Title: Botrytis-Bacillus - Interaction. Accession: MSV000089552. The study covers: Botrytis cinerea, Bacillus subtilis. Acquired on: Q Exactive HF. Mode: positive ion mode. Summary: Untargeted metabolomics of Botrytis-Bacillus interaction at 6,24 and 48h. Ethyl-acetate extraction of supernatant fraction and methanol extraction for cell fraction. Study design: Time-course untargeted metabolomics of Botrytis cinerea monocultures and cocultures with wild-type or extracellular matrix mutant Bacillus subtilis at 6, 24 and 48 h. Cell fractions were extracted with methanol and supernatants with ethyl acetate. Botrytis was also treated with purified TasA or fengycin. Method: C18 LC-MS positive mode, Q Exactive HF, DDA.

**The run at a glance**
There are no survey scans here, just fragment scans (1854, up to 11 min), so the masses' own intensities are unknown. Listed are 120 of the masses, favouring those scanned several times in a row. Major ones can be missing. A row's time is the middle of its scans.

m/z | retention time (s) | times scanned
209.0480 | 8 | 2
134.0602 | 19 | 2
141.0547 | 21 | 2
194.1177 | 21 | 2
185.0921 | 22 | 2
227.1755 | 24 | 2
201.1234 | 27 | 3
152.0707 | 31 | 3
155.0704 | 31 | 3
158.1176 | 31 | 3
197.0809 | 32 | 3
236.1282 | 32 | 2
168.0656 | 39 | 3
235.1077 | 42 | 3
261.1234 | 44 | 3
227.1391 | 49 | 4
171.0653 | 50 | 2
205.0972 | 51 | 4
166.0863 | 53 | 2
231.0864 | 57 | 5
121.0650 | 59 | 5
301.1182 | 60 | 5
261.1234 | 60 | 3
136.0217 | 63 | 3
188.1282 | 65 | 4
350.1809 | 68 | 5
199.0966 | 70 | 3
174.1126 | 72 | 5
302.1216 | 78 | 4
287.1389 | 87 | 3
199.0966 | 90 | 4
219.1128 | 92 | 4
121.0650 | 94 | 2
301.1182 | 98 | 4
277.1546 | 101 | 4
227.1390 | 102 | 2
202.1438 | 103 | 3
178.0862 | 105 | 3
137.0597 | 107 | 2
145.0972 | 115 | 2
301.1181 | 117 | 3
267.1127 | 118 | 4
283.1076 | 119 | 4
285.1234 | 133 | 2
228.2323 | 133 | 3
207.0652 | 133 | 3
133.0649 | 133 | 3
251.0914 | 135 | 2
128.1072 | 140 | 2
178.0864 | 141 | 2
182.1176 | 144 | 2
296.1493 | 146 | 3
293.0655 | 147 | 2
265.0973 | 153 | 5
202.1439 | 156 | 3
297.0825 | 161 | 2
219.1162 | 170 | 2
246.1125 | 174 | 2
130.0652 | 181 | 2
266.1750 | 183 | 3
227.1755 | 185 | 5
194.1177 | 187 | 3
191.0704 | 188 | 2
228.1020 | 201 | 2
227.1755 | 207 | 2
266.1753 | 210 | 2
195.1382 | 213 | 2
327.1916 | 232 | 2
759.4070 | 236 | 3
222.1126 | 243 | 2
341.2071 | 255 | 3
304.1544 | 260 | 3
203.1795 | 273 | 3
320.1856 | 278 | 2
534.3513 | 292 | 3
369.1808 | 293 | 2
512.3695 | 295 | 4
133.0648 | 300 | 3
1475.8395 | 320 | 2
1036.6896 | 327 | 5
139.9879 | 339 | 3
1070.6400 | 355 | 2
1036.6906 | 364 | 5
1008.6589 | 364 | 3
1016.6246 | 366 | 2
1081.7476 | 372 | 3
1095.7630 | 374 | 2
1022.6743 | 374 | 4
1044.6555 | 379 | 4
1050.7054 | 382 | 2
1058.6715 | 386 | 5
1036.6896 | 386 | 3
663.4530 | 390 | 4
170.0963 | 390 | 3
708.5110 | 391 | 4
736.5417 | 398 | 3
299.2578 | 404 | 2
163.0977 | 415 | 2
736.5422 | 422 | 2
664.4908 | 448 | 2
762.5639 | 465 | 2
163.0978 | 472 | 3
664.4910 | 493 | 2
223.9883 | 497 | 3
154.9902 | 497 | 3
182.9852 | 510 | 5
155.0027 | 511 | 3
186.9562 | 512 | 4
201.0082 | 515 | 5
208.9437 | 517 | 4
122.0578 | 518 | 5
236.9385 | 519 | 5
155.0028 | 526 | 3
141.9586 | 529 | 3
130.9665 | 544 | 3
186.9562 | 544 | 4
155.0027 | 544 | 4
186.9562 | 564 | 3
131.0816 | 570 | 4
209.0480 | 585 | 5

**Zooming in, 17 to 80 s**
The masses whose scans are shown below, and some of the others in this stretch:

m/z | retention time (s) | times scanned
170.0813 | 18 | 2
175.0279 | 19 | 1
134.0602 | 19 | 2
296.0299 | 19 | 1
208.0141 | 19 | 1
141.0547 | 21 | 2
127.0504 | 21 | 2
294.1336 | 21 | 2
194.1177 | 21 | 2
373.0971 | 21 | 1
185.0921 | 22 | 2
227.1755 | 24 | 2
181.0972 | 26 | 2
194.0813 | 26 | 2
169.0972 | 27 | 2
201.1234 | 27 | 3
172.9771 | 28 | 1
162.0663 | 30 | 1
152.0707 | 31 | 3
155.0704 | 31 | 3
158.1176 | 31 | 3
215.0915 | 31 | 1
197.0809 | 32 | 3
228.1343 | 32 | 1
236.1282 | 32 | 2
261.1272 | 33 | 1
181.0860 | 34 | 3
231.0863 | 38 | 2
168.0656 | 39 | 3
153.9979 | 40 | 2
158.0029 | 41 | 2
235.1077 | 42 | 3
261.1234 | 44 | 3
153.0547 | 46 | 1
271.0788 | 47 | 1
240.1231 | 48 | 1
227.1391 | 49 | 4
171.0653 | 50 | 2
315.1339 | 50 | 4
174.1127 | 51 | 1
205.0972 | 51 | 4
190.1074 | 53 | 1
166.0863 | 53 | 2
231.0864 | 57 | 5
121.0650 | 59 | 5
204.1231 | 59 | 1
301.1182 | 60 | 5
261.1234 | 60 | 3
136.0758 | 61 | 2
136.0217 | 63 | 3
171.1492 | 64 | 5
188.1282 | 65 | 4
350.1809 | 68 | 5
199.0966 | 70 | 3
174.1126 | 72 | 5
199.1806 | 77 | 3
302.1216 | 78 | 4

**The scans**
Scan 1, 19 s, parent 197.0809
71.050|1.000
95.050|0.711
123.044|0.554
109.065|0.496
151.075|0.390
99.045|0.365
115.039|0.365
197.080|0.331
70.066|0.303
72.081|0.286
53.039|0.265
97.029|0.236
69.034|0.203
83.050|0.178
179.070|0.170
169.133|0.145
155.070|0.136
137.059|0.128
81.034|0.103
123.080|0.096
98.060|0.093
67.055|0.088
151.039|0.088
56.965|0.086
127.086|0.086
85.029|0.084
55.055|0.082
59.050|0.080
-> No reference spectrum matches. No formula scored well. Mass differences fit H2O to 179.070, C2H2O to 155.070, CH2O2 to 151.075, C2H4O2 to 137.059. By mass alone: 123.044 C7H7O2+, 115.039 C5H7O3+, 109.065 C7H9O+, 99.045 C5H7O2+, 97.029 C5H5O2+, 95.050 C6H7O+, 85.029 C4H5O2+, 83.050 C5H7O+, 81.034 C5H5O+, 71.050 C4H7O+, 69.034 C4H5O+, 67.055 C5H7+, 59.050 C3H7O+, 55.055 C4H7+, 53.039 C4H5+.

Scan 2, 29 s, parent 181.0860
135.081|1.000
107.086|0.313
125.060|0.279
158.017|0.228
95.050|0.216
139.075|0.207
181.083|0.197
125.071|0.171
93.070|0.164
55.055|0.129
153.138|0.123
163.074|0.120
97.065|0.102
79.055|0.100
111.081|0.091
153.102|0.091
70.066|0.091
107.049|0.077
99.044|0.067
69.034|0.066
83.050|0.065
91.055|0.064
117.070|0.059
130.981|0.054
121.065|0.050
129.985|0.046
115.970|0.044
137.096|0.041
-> Ion formula C10H13O3+; adduct and structure open. Confidence 1.00.
Peak assignments: m/z 139.075 C8H11O2+ (loss of C2H2O) | m/z 137.096 C9H13O+ (loss of CO2) | m/z 135.081 C9H11O+ (loss of CH2O2) | m/z 125.060 C7H9O2+ (loss of C3H4O) | m/z 121.065 C8H9O+ (loss of C2H4O2) | m/z 117.070 C9H9+ (loss of CH2O2 + H2O) | m/z 111.081 C7H11O+ (loss of C3H2O2) | m/z 107.086 C8H11+ (loss of C2H2O3) | m/z 107.049 C7H7O+ (loss of C3H6O2) | m/z 99.044 C5H7O2+ (loss of C5H6O) | m/z 97.065 C6H9O+ (loss of C4H4O2) | m/z 95.050 C6H7O+ (loss of C4H6O2) | m/z 93.070 C7H9+ (loss of C3H4O3) | m/z 91.055 C7H7+ (loss of C3H6O3) | m/z 83.050 C5H7O+ (loss of C5H6O2) | m/z 79.055 C6H7+ | m/z 69.034 C4H5O+ | m/z 55.055 C4H7+

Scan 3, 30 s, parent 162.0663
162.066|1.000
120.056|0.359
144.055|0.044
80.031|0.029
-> C8H8N3O+; most likely C8H7N3O as [M+H]+. No structure assigned. Confidence 0.92.
Chance of each structure for C8H7N3O [M+H]+: N-(4-cyano-2-pyridinyl)acetamide, CC(=O)Nc1cc(C#N)ccn1, p=7% | N-(5-cyano-2-pyridinyl)acetamide, CC(=O)Nc1ccc(C#N)cn1, p=5% | N-(3-cyano-2-pyridinyl)acetamide, CC(=O)Nc1ncccc1C#N, p=4% | none of these, p=84%
Peak assignments: m/z 162.066 precursor | m/z 144.055 C8H6N3+ (loss of H2O) | m/z 120.056 C6H6N3+ (loss of C2H2O)

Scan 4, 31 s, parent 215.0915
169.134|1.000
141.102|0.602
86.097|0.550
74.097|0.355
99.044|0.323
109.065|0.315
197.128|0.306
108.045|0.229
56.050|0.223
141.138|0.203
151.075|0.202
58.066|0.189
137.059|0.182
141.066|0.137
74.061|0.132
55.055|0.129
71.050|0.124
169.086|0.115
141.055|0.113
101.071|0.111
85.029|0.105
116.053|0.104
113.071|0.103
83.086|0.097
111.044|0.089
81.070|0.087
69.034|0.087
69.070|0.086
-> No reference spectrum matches. No formula scored well. Mass differences fit CH2O2 to 169.086, CH2O2 + H2O to 151.075. By mass alone: 141.066 C6H9N2O2+, 141.055 C7H9O3+, 113.071 C5H9N2O+, 111.044 C6H7O2+, 109.065 C7H9O+, 108.045 C6H6NO+, 99.044 C5H7O2+, 85.029 C4H5O2+, 83.086 C6H11+, 81.070 C6H9+, 74.061 C3H8NO+, 71.050 C4H7O+, 69.070 C5H9+, 69.034 C4H5O+, 58.066 C3H8N+, 56.050 C3H6N+, 55.055 C4H7+.

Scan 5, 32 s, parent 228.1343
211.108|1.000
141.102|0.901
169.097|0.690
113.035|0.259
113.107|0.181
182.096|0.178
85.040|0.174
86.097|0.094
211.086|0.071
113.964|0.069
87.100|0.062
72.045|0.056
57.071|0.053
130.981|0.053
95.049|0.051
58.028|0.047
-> C10H18N3O3+; most likely C10H17N3O3 as [M+H]+. No structure assigned. Confidence 0.88. Likely class: Carboxylic acids and derivatives.
Chance of each structure for C10H17N3O3 [M+H]+: Cordycedipeptide A, CCC(C)C1NC(=O)C(CC(N)=O)NC1=O, p=39% | CC(C)CC1NC(=O)C(CC(N)=O)NC1=O, p=20% | none of these, p=41%
Peak assignments: m/z 211.108 C10H15N2O3+ (loss of NH3) | m/z 169.097 C8H13N2O2+ (loss of C2H5NO) | m/z 141.102 C7H13N2O+ (loss of C3H5NO2) | m/z 113.107 C6H13N2+ | m/z 113.035 C4H5N2O2+ | m/z 95.049 C6H7O+ | m/z 86.097 C5H12N+ | m/z 85.040 C3H5N2O+ | m/z 72.045 C3H6NO+ | m/z 58.028 C2H4NO+ | m/z 57.071 C4H9+

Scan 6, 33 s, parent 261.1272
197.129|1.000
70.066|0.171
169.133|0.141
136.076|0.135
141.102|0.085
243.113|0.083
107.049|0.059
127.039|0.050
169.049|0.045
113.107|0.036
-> C11H21N2O3S+; most likely C11H20N2O3S as [M+H]+. No structure assigned. Confidence 0.93. Likely class: Carboxylic acids and derivatives.
Peak assignments: m/z 197.129 C10H17N2O2+ (loss of CH4OS) | m/z 169.133 C9H17N2O+ (loss of C2H4O2S) | m/z 141.102 C7H13N2O+ | m/z 136.076 C8H10NO+ | m/z 127.039 C6H7O3+ | m/z 107.049 C7H7O+ | m/z 70.066 C4H8N+

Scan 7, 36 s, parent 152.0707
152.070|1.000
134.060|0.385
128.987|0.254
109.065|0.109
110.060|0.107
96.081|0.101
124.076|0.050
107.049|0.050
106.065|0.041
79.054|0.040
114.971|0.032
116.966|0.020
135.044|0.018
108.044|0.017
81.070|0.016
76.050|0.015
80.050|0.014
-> Ion formula C8H10NO2+; adduct and structure open. Confidence 1.00.
Chance of each structure for C8H9NO2 [M+H]+: Acetaminophen, CC(=O)Nc1ccc(O)cc1, p=21% | Mandelamide, NC(=O)C(O)c1ccccc1, p=6% | 4-Hydroxyphenylacetamide, NC(=O)Cc1ccc(O)cc1, p=4% | none of these, p=69%
Peak assignments: m/z 152.070 precursor | m/z 135.044 C8H7O2+ (loss of NH3) | m/z 134.060 C8H8NO+ (loss of H2O) | m/z 124.076 C7H10NO+ (loss of CO) | m/z 110.060 C6H8NO+ (loss of C2H2O) | m/z 109.065 C7H9O+ (loss of HNCO) | m/z 108.044 C6H6NO+ (loss of C2H4O) | m/z 107.049 C7H7O+ (loss of CH3NO) | m/z 106.065 C7H8N+ (loss of CH2O2) | m/z 96.081 C6H10N+ (loss of C2O2) | m/z 81.070 C6H9+ (loss of C2HNO2) | m/z 79.054 C6H7+ (loss of C2H3NO2)

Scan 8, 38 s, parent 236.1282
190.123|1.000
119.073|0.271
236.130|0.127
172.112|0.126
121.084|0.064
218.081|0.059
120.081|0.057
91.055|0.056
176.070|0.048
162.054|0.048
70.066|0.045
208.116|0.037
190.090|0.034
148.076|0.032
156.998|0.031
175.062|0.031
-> C13H18NO3+; most likely C13H17NO3 as [M+H]+. No structure assigned. Confidence 0.96.
Chance of each structure for C13H17NO3 [M+H]+: CC(=O)C(C)NC(Cc1ccccc1)C(=O)O (in silico), p=19% | none of these, p=81%
Peak assignments: m/z 236.130 precursor | m/z 190.123 C12H16NO+ (loss of CH2O2) | m/z 176.070 C10H10NO2+ (loss of C3H8O) | m/z 172.112 C12H14N+ (loss of CH2O2 + H2O) | m/z 162.054 C9H8NO2+ (loss of C4H10O) | m/z 120.081 C8H10N+ | m/z 119.073 C8H9N+• | m/z 91.055 C7H7+ | m/z 70.066 C4H8N+

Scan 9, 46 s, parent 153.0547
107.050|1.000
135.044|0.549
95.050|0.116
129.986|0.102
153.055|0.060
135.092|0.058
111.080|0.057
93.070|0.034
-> C8H9O3+; most likely C8H8O3 as [M+H]+. No structure assigned. Confidence 0.95.
Chance of each structure for C8H8O3 [M+H]+: 4-hydroxyphenylacetic acid, O=C(O)Cc1ccc(O)cc1, p=5% | 2-Hydroxyphenylacetic acid, O=C(O)Cc1ccccc1O, p=5% | Phenoxyacetic acid, O=C(O)COc1ccccc1, p=4% | 2,4'-dihydroxyacetophenone, O=C(CO)c1ccc(O)cc1, p=3% | none of these, p=83%
Peak assignments: m/z 153.055 precursor | m/z 135.044 C8H7O2+ (loss of H2O) | m/z 107.050 C7H7O+ (loss of CH2O2) | m/z 95.050 C6H7O+ (loss of C2H2O2)

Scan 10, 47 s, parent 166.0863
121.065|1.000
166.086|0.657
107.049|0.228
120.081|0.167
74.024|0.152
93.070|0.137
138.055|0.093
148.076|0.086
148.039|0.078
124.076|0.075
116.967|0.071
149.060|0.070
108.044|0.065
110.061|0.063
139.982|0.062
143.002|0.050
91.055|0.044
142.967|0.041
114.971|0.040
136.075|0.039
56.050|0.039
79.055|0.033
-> Ion formula C9H12NO2+; adduct and structure open. Confidence 1.00.
Peak assignments: m/z 166.086 precursor | m/z 149.060 C9H9O2+ (loss of NH3) | m/z 148.076 C9H10NO+ (loss of H2O) | m/z 138.055 C7H8NO2+ (loss of C2H4) | m/z 124.076 C7H10NO+ (loss of C2H2O) | m/z 121.065 C8H9O+ (loss of CH3NO) | m/z 120.081 C8H10N+ (loss of CH2O2) | m/z 110.061 C6H8NO+ (loss of C3H4O) | m/z 108.044 C6H6NO+ (loss of C3H6O) | m/z 107.049 C7H7O+ (loss of C2H5NO) | m/z 93.070 C7H9+ (loss of C2H3NO2) | m/z 91.055 C7H7+ (loss of C2H5NO2) | m/z 74.024 C2H4NO2+ (loss of C7H8)

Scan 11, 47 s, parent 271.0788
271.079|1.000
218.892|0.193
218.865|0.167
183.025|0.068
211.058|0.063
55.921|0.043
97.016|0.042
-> Ion formula C10H16NaO7+; adduct and structure open. Another ion of the same compound would help confirm this.

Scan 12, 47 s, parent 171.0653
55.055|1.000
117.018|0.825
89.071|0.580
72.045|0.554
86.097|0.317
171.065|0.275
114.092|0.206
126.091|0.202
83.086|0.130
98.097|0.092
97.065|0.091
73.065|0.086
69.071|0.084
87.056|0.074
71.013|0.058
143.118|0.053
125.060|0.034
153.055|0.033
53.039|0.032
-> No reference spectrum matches. No formula scored well. By mass alone: 97.065 C6H9O+, 89.071 C3H9N2O+, 83.086 C6H11+, 73.065 C4H9O+, 71.013 C3H3O2+, 69.071 C5H9+, 55.055 C4H7+.

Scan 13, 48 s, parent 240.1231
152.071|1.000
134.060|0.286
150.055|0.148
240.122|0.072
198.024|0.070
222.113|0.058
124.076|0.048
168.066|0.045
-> C12H18NO4+; most likely C12H17NO4 as [M+H]+. No structure assigned. Confidence 0.99. Likely class: Pyridines and derivatives.
Chance of each structure for C12H17NO4 [M+H]+: CCCC(=O)OCc1cnc(C)c(O)c1CO (in silico), p=14% | CCCC(=O)OCc1c(CO)cnc(C)c1O (in silico), p=3% | none of these, p=83%
Peak assignments: m/z 240.122 precursor | m/z 222.113 C12H16NO3+ (loss of H2O) | m/z 168.066 C8H10NO3+ (loss of C4H8O) | m/z 152.071 C8H10NO2+ (loss of C4H8O2) | m/z 150.055 C8H8NO2+ (loss of C4H10O2) | m/z 134.060 C8H8NO+ | m/z 124.076 C7H10NO+

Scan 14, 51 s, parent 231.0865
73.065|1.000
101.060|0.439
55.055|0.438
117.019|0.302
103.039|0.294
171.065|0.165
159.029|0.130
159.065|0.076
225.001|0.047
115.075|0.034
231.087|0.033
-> Ion formula probably C10H15O6+. Confidence 0.81.
Peak assignments: m/z 231.087 precursor | m/z 171.065 C8H11O4+ (loss of C2H4O2) | m/z 159.065 C7H11O4+ (loss of C3H4O2) | m/z 159.029 C6H7O5+ (loss of C4H8O) | m/z 117.019 C4H5O4+ | m/z 103.039 C4H7O3+ | m/z 101.060 C5H9O2+ | m/z 73.065 C4H9O+ | m/z 55.055 C4H7+

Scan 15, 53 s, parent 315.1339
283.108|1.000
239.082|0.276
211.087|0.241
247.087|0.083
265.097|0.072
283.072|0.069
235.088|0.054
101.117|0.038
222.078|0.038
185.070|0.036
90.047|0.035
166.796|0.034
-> C17H19N2O4+; most likely C17H18N2O4 as [M+H]+. No structure assigned. Confidence 0.98. Likely class: Harmala alkaloids.
Chance of each structure for C17H18N2O4 [M+H]+: COC(CC(=O)c1nccc2c1[nH]c1ccccc12)C(O)CO (in silico), p=18% | none of these, p=82%
Peak assignments: m/z 283.108 C16H15N2O3+ (loss of CH4O) | m/z 265.097 C16H13N2O2+ | m/z 247.087 C16H11N2O+ | m/z 239.082 C14H11N2O2+ (loss of C3H8O2) | m/z 235.088 C15H11N2O+ | m/z 211.087 C13H11N2O+

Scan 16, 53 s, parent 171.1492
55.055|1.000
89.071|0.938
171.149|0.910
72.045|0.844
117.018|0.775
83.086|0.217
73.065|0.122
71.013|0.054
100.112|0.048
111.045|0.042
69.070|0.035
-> C9H19N2O+; most likely C9H18N2O as [M+H]+. No structure assigned. Confidence 0.94.
Chance of each structure for C9H18N2O [M+H]+: 3-Cyclohexyl-1,1-dimethylurea, CN(C)C(=O)NC1CCCCC1, p=31% | none of these, p=69%
Peak assignments: m/z 171.149 precursor | m/z 100.112 C6H14N+ (loss of C3H5NO) | m/z 89.071 C3H9N2O+ (loss of C6H10) | m/z 83.086 C6H11+ (loss of C3H8N2O) | m/z 73.065 C4H9O+ (loss of C5H10N2) | m/z 72.045 C3H6NO+ (loss of C6H13N) | m/z 55.055 C4H7+

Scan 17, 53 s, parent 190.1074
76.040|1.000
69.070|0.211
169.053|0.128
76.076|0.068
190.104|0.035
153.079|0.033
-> Ion formula C8H16NO4+; adduct and structure open. Confidence 1.00.
Peak assignments: m/z 76.076 C3H10NO+ | m/z 76.040 C2H6NO2+ | m/z 69.070 C5H9+

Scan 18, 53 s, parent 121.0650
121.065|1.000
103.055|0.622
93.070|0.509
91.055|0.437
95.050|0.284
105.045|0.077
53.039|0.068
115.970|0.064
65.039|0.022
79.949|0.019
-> Ion formula C8H9O+; adduct and structure open. Confidence 1.00.
Peak assignments: m/z 121.065 precursor | m/z 103.055 C8H7+ (loss of H2O) | m/z 95.050 C6H7O+ (loss of C2H2) | m/z 93.070 C7H9+ (loss of CO) | m/z 91.055 C7H7+ (loss of CH2O) | m/z 53.039 C4H5+ (loss of C4H4O)

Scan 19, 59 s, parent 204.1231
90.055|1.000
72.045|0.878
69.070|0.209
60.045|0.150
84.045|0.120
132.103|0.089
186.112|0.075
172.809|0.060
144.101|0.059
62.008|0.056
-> Ion formula C9H18NO4+; adduct and structure open. Confidence 1.00.
Peak assignments: m/z 186.112 C9H16NO3+ (loss of H2O) | m/z 144.101 C7H14NO2+ (loss of C2H4O2) | m/z 132.103 C6H14NO2+ (loss of C3H4O2) | m/z 90.055 C3H8NO2+ | m/z 84.045 C4H6NO+ | m/z 72.045 C3H6NO+ | m/z 69.070 C5H9+ | m/z 60.045 C2H6NO+

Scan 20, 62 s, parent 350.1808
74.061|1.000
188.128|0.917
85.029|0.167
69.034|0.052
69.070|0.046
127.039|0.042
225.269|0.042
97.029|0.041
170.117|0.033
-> Ion formula C15H28NO8+; adduct and structure open. Confidence 1.00.
Peak assignments: m/z 188.128 C9H18NO3+ | m/z 127.039 C6H7O3+ | m/z 97.029 C5H5O2+ | m/z 85.029 C4H5O2+ | m/z 74.061 C3H8NO+ | m/z 69.070 C5H9+ | m/z 69.034 C4H5O+

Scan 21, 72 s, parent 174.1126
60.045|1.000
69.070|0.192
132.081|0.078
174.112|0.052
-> C8H16NO3+; most likely C8H15NO3 as [M+H]+. No structure assigned. Confidence 0.91.
Peak assignments: m/z 174.112 precursor | m/z 69.070 C5H9+ | m/z 60.045 C2H6NO+

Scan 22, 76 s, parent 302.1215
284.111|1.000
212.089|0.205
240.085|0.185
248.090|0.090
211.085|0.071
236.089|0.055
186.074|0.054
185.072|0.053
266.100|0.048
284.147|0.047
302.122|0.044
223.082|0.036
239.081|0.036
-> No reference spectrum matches. Tentative formulas, best first: C11H21NNaO7+ 0.89. If right, neutral C11H21NO7, [M+Na]+. Assuming C11H21NNaO7+: peaks explained: 284.111 C11H19NNaO6+, 240.085 C9H15NNaO5+, 212.089 C8H15NNaO4+, 186.074 C6H13NNaO4+. Mass differences fit H2O to 284.111.

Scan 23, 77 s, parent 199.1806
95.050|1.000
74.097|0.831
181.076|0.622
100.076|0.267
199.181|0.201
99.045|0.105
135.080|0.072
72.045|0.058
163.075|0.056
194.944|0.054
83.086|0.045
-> C11H23N2O+; most likely C11H22N2O as [M+H]+. No structure assigned. Confidence 0.81. Likely class: Organic carbonic acids and derivatives.
Chance of each structure for C11H22N2O [M+H]+: 3-cyclohexyl-1,1-diethylurea, CCN(CC)C(=O)NC1CCCCC1, p=39% | none of these, p=61%
Peak assignments: m/z 199.181 precursor | m/z 100.076 C5H10NO+ (loss of C6H13N) | m/z 95.050 C6H7O+ | m/z 83.086 C6H11+ | m/z 74.097 C4H12N+ | m/z 72.045 C3H6NO+

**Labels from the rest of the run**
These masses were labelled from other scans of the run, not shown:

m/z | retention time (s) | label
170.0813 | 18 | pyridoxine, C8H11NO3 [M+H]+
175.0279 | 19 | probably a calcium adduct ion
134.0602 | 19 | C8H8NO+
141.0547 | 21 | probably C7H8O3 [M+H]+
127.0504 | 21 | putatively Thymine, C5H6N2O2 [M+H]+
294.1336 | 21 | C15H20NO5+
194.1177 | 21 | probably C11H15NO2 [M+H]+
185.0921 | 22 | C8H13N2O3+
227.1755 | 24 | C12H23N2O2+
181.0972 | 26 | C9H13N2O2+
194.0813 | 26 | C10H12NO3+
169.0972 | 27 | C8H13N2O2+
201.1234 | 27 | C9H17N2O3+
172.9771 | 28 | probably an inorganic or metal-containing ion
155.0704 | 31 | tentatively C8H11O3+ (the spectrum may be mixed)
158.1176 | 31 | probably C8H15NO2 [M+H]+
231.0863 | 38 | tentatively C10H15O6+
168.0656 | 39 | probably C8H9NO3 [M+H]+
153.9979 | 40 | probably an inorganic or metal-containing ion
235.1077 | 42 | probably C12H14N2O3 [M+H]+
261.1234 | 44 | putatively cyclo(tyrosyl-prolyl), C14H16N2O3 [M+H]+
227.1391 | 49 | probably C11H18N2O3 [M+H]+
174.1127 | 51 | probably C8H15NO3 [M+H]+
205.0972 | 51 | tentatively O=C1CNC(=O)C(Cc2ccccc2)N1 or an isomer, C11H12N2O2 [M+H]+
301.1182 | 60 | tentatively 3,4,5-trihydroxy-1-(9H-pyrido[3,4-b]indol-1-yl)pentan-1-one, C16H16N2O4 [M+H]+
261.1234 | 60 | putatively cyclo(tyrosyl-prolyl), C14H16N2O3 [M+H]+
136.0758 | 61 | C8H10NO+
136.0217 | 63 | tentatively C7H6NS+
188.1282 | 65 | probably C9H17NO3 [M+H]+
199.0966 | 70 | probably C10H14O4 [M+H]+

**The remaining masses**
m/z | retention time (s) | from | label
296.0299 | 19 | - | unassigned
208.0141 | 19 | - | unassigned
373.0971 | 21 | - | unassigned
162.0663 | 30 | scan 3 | probably C8H7N3O [M+H]+
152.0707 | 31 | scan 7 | C8H10NO2+
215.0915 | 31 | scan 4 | unassigned
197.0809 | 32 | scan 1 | unassigned
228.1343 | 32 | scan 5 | probably C10H17N3O3 [M+H]+
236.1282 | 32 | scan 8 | probably C13H17NO3 [M+H]+
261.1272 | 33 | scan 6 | probably C11H20N2O3S [M+H]+
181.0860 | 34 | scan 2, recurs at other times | C10H13O3+ (perhaps background, or a peak's tail)
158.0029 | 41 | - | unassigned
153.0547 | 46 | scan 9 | probably C8H8O3 [M+H]+
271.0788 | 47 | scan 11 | probably C10H16NaO7+
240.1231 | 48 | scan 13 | probably C12H17NO4 [M+H]+
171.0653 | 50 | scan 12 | unassigned
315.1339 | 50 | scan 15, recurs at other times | probably C17H18N2O4 [M+H]+ (perhaps background, or a peak's tail)
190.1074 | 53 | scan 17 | C8H16NO4+
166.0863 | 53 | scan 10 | C9H12NO2+
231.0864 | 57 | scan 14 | tentatively C10H15O6+
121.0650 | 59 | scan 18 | C8H9O+
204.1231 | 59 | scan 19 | C9H18NO4+
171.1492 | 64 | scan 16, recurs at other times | probably C9H18N2O [M+H]+ (perhaps background, or a peak's tail)
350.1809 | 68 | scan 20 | C15H28NO8+
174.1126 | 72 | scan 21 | probably C8H15NO3 [M+H]+
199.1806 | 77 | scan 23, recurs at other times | probably C11H22N2O [M+H]+ (perhaps background, or a peak's tail)
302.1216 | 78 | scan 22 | unassigned